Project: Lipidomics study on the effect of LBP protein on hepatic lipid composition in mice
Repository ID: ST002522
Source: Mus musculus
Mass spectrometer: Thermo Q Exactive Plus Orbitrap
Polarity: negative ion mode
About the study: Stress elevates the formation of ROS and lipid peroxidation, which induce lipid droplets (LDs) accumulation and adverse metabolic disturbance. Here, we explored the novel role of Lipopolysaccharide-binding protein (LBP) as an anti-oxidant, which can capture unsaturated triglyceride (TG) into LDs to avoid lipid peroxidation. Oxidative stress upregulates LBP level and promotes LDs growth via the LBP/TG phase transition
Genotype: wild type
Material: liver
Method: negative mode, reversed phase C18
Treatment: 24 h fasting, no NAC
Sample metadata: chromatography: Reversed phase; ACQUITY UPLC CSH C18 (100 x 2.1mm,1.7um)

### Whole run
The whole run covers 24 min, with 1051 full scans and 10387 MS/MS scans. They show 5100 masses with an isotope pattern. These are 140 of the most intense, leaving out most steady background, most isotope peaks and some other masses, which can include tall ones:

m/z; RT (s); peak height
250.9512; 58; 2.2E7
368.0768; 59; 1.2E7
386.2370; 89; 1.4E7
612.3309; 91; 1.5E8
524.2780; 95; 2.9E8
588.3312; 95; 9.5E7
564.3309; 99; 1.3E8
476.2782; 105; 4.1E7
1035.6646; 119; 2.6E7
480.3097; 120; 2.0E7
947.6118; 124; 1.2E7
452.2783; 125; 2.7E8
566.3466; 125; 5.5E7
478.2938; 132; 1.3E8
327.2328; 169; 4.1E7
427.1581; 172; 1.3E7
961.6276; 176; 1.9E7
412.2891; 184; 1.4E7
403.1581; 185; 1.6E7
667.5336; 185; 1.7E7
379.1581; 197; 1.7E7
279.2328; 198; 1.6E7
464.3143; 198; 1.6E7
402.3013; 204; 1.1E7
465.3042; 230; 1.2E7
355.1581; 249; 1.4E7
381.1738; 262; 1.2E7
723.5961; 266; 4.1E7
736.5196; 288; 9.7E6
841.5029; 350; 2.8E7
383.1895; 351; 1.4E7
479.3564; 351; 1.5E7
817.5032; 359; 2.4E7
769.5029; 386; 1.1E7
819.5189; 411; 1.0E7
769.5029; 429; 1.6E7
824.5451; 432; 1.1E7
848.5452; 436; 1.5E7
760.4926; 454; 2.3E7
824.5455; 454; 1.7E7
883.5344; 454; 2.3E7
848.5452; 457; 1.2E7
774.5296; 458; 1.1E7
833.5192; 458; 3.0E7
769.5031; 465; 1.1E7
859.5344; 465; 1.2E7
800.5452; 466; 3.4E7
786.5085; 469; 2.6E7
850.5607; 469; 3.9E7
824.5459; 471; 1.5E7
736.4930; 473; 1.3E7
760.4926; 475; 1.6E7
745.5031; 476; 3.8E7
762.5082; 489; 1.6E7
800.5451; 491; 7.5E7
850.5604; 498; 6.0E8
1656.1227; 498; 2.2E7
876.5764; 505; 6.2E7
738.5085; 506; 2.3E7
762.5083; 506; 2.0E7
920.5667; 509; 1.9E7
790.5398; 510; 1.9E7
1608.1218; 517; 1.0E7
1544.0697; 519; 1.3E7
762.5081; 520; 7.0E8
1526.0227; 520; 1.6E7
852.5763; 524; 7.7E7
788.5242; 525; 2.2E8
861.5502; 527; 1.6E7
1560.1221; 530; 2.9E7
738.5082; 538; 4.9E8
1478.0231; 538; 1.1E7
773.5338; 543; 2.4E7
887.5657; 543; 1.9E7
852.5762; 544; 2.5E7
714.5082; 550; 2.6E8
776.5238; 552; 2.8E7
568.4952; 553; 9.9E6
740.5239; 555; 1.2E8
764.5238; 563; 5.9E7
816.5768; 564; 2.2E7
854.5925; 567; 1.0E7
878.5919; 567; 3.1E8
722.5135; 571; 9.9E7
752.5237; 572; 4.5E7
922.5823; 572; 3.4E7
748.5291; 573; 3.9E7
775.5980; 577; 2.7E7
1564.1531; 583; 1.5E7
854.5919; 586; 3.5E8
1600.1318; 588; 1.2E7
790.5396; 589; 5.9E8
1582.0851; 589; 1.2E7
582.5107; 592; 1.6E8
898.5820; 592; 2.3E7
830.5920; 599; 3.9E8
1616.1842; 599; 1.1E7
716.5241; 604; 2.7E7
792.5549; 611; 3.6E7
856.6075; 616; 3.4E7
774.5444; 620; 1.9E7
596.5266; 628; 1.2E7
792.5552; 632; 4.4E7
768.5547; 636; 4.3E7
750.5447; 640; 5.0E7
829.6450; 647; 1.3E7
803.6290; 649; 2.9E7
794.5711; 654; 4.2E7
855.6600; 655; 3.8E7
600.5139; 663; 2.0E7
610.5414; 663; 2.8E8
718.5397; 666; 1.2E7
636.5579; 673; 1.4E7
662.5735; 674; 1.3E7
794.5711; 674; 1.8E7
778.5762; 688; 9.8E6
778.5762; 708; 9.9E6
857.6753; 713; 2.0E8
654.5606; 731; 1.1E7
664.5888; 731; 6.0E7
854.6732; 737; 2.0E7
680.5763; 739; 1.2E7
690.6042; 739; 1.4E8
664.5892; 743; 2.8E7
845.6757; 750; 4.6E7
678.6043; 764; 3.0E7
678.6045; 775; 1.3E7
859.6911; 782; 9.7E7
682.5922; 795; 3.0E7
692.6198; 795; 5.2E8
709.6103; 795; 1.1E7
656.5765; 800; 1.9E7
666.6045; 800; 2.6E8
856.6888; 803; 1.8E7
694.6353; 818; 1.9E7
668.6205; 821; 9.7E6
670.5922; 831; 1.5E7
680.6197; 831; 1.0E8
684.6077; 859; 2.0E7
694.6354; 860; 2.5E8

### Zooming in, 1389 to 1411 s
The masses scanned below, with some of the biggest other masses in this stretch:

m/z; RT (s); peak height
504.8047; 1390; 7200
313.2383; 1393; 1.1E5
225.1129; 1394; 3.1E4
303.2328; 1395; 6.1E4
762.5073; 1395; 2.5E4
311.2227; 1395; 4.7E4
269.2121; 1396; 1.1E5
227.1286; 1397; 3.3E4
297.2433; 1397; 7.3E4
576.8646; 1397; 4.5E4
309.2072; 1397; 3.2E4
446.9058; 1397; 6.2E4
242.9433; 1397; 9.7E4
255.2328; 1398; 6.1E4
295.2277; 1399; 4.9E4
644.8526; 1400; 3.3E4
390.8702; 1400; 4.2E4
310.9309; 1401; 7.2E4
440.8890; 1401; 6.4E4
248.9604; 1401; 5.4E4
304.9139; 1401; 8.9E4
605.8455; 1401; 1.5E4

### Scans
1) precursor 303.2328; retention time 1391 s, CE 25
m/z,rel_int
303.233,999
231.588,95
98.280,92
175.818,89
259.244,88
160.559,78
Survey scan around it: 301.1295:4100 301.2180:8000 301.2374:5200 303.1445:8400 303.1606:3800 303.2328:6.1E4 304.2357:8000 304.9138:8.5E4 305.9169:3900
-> Best ion formula, uncertain: C20H31O2-. This scan alone may not settle the call.

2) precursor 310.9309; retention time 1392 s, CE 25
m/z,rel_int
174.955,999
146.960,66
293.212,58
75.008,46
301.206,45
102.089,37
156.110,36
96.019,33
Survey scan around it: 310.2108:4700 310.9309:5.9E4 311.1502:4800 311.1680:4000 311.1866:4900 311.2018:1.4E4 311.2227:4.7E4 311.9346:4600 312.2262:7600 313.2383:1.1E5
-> Reads as inorganic or metal-containing ion. Estimated probability 0.80. The spectrum may be mixed.

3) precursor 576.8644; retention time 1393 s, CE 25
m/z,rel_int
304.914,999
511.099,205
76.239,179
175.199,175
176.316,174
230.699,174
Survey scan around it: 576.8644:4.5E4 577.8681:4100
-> Reads as inorganic or metal-containing ion. This scan alone may not settle the call. Estimated probability 0.78.

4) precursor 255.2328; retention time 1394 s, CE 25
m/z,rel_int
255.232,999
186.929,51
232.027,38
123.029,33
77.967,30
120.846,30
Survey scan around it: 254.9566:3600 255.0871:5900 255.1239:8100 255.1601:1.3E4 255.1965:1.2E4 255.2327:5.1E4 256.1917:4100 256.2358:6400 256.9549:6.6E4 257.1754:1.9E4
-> Best ion formula, uncertain: C16H31O2-. Possibly formed in the source.

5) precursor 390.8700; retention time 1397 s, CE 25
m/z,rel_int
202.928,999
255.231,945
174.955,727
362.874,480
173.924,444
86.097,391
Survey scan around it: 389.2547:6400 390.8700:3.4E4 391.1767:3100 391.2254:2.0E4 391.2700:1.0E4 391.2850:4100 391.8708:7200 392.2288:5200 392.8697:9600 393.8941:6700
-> Reads as inorganic or metal-containing ion. Estimated probability 0.80. The spectrum may be mixed.

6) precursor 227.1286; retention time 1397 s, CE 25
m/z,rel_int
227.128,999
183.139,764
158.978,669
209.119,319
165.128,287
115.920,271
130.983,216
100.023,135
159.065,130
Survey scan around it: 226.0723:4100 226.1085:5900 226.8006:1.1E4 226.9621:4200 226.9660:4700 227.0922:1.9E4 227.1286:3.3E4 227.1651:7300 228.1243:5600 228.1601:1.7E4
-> Neutral losses: CO2 to 183.139. Fragments: 209.119 C12H17O3-, 183.139 C11H19O2-, 165.128 C11H17O-, 159.065 C7H11O4-. Tentatively the lipid FA 12:2;O2 (C12H20O4, [M-H]-). Estimated probability 0.54. The spectrum may be mixed.

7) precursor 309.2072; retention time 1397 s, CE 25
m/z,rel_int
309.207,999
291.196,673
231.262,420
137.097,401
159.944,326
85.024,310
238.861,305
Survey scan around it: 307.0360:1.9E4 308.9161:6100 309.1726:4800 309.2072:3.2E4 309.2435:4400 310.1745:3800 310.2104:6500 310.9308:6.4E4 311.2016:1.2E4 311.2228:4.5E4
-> Neutral losses: H2O to 291.196. Assigned ions: 291.196 C18H27O3-, 137.097 C9H13O-. Ion formula C18H29O4-; adduct and structure open.

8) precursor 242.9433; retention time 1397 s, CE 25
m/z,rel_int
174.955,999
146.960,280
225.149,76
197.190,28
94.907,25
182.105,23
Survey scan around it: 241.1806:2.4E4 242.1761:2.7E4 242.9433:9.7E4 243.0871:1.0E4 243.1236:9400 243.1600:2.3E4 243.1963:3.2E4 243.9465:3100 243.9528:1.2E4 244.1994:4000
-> Reads as inorganic or metal-containing ion. This scan alone may not settle the call. Estimated probability 0.78.

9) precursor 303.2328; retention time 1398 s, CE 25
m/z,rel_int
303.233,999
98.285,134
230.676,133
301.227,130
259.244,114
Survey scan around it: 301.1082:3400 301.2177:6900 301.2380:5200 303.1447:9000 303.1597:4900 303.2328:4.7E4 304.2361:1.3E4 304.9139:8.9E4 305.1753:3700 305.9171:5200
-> Ion formula C20H31O2-; adduct and structure open. This scan alone may not settle the call.

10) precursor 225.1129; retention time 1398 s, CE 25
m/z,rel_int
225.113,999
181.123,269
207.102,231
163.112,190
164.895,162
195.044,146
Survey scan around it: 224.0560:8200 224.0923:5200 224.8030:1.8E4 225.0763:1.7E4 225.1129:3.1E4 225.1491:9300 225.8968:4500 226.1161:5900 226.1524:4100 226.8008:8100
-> Neutral losses: H2O to 207.102, CO2 to 181.123. Best ion formula, uncertain: C12H17O4-. Estimated probability 0.81. The spectrum may be mixed.

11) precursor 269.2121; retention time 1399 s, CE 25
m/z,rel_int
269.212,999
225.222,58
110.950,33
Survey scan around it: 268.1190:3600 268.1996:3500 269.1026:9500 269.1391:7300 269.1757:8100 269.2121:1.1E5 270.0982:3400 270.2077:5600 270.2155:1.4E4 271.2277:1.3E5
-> Neutral losses: CO2 to 225.222. Best ion formula, uncertain: C16H29O3-. This scan alone may not settle the call. Estimated probability 0.88.

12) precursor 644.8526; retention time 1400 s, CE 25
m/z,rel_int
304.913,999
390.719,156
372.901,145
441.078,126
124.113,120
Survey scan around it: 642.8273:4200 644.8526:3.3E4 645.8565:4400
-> Reads as inorganic or metal-containing ion. Estimated probability 0.65.

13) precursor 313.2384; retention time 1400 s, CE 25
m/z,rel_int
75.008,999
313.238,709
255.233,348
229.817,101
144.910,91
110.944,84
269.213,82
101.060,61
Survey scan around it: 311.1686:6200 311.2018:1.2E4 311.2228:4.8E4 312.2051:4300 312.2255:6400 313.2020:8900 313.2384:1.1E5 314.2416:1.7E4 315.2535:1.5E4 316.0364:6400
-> Fragment formulas: 269.213 C16H29O3-, 255.233 C16H31O2-, 101.060 C5H9O2-. Likely formula C18H34O4 ([M-H]-, ion C18H33O4-).

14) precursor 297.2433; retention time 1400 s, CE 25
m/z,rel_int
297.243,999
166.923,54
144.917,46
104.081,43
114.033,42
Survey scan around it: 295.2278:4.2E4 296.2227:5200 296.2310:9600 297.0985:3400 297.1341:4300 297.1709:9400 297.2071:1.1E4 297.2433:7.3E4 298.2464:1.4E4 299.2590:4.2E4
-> Best ion formula, uncertain: C18H33O3-.

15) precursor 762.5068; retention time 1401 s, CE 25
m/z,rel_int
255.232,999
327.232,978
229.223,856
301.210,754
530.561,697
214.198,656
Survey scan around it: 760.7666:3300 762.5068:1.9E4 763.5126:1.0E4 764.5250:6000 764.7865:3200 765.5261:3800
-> Best ion formula, uncertain: C43H73NO8P-. This scan alone may not settle the call.

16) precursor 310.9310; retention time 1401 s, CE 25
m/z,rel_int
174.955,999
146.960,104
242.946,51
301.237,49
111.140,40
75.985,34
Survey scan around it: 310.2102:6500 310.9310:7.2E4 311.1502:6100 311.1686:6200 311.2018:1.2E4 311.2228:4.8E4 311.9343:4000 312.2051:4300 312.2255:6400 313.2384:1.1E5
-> Reads as inorganic or metal-containing ion. Estimated probability 0.80. The spectrum may be mixed.

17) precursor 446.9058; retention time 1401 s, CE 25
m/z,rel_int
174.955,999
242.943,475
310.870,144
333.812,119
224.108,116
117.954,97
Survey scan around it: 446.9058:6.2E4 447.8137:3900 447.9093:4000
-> Reads as inorganic or metal-containing ion. Estimated probability 0.80.

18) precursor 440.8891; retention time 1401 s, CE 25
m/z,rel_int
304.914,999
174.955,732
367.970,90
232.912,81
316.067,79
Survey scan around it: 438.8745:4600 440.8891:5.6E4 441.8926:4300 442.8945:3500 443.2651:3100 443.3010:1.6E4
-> Reads as inorganic or metal-containing ion. Estimated probability 0.65.

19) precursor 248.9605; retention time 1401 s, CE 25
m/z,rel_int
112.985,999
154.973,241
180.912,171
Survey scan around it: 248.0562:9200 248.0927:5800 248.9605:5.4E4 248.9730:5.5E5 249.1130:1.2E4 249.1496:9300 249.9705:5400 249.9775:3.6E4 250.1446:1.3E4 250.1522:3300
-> Reads as inorganic or metal-containing ion. Estimated probability 0.80. The spectrum may be mixed.

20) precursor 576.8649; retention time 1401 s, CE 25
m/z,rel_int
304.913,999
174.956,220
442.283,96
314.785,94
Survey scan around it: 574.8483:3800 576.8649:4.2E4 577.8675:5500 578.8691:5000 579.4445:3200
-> Reads as inorganic or metal-containing ion. Estimated probability 0.65.

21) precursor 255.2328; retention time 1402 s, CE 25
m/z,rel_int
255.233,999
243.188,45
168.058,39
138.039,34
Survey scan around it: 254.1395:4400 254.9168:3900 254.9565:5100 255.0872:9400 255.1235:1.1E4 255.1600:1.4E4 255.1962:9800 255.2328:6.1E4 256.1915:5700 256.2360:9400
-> Best ion formula, uncertain: C16H31O2-. Possibly formed in the source.

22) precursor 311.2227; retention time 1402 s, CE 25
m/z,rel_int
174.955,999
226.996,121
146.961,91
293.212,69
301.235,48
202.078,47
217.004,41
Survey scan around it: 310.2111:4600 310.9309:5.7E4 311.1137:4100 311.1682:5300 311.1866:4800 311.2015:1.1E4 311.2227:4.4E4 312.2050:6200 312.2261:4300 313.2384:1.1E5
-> Best ion formula, uncertain: C18H31O4-. Some main peaks are unassigned, so the spectrum may be mixed. The spectrum may be mixed.

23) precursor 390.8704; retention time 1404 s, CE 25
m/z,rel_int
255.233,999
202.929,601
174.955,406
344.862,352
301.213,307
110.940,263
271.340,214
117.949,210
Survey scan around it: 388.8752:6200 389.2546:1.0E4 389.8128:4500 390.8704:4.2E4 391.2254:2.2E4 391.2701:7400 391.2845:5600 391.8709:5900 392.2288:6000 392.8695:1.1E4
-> Reads as inorganic or metal-containing ion. Estimated probability 0.80.

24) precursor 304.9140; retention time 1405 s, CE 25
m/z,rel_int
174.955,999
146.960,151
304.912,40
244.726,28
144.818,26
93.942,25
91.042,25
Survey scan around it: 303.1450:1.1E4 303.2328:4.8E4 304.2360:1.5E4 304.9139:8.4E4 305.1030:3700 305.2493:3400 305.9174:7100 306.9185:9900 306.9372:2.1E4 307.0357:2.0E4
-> Reads as inorganic or metal-containing ion. Estimated probability 0.65.

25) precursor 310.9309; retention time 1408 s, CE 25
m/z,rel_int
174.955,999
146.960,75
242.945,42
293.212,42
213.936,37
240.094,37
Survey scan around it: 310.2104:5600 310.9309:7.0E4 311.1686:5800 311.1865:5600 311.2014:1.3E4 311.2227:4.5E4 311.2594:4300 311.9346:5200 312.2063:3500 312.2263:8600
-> Reads as inorganic or metal-containing ion. Estimated probability 0.80. The spectrum may be mixed.

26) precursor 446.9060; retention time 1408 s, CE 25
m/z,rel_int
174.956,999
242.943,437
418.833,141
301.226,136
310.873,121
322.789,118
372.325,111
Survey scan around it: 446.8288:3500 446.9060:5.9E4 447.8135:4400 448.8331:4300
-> Reads as inorganic or metal-containing ion. Estimated probability 0.80.

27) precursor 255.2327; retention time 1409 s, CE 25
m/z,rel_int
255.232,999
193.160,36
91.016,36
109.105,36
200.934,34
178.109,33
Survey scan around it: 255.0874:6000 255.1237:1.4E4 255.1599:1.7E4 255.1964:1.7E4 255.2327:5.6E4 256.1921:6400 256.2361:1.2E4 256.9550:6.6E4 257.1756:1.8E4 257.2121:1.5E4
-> Best ion formula, uncertain: C16H31O2-.

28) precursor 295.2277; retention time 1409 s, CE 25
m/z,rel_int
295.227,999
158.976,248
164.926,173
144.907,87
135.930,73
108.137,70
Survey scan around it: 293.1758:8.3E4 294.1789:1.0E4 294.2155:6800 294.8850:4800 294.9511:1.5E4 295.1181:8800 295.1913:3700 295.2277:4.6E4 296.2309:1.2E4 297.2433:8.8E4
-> Reads as inorganic or metal-containing ion. This scan alone may not settle the call. Estimated probability 0.78.

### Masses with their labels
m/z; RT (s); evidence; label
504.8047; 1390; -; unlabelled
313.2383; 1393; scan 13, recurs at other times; probably C18H34O4 [M-H]- (perhaps background, or a peak's tail)
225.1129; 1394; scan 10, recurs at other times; tentatively C12H17O4- (the spectrum may be mixed) (perhaps background, or a peak's tail)
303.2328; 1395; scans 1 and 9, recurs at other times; tentatively C20H31O2- (perhaps background, or a peak's tail)
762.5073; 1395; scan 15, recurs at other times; tentatively C43H73NO8P- (perhaps background, or a peak's tail)
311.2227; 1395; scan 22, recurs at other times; tentatively C18H31O4- (the spectrum may be mixed) (perhaps background, or a peak's tail)
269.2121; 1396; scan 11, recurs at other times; tentatively C16H29O3- (perhaps background, or a peak's tail)
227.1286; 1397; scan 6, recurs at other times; tentatively FA 12:2;O2, C12H20O4 [M-H]- (the spectrum may be mixed) (perhaps background, or a peak's tail)
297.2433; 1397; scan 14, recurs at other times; tentatively C18H33O3- (perhaps background, or a peak's tail)
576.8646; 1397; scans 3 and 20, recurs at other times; probably an inorganic or metal-containing ion (perhaps background, or a peak's tail)
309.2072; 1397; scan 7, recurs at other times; probably C18H29O4- (perhaps background, or a peak's tail)
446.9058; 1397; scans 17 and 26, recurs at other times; probably an inorganic or metal-containing ion (perhaps background, or a peak's tail)
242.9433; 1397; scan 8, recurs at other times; probably an inorganic or metal-containing ion (perhaps background, or a peak's tail)
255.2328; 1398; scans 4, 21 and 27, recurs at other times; tentatively C16H31O2- (perhaps background, or a peak's tail)
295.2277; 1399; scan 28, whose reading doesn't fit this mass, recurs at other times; unlabelled (perhaps background, or a peak's tail)
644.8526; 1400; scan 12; probably an inorganic or metal-containing ion
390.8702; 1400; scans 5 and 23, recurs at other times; probably an inorganic or metal-containing ion (perhaps background, or a peak's tail)
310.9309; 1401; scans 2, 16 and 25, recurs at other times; probably an inorganic or metal-containing ion (perhaps background, or a peak's tail)
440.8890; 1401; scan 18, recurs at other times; probably an inorganic or metal-containing ion (perhaps background, or a peak's tail)
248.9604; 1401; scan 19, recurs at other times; probably an inorganic or metal-containing ion (perhaps background, or a peak's tail)
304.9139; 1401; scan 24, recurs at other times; probably an inorganic or metal-containing ion (perhaps background, or a peak's tail)
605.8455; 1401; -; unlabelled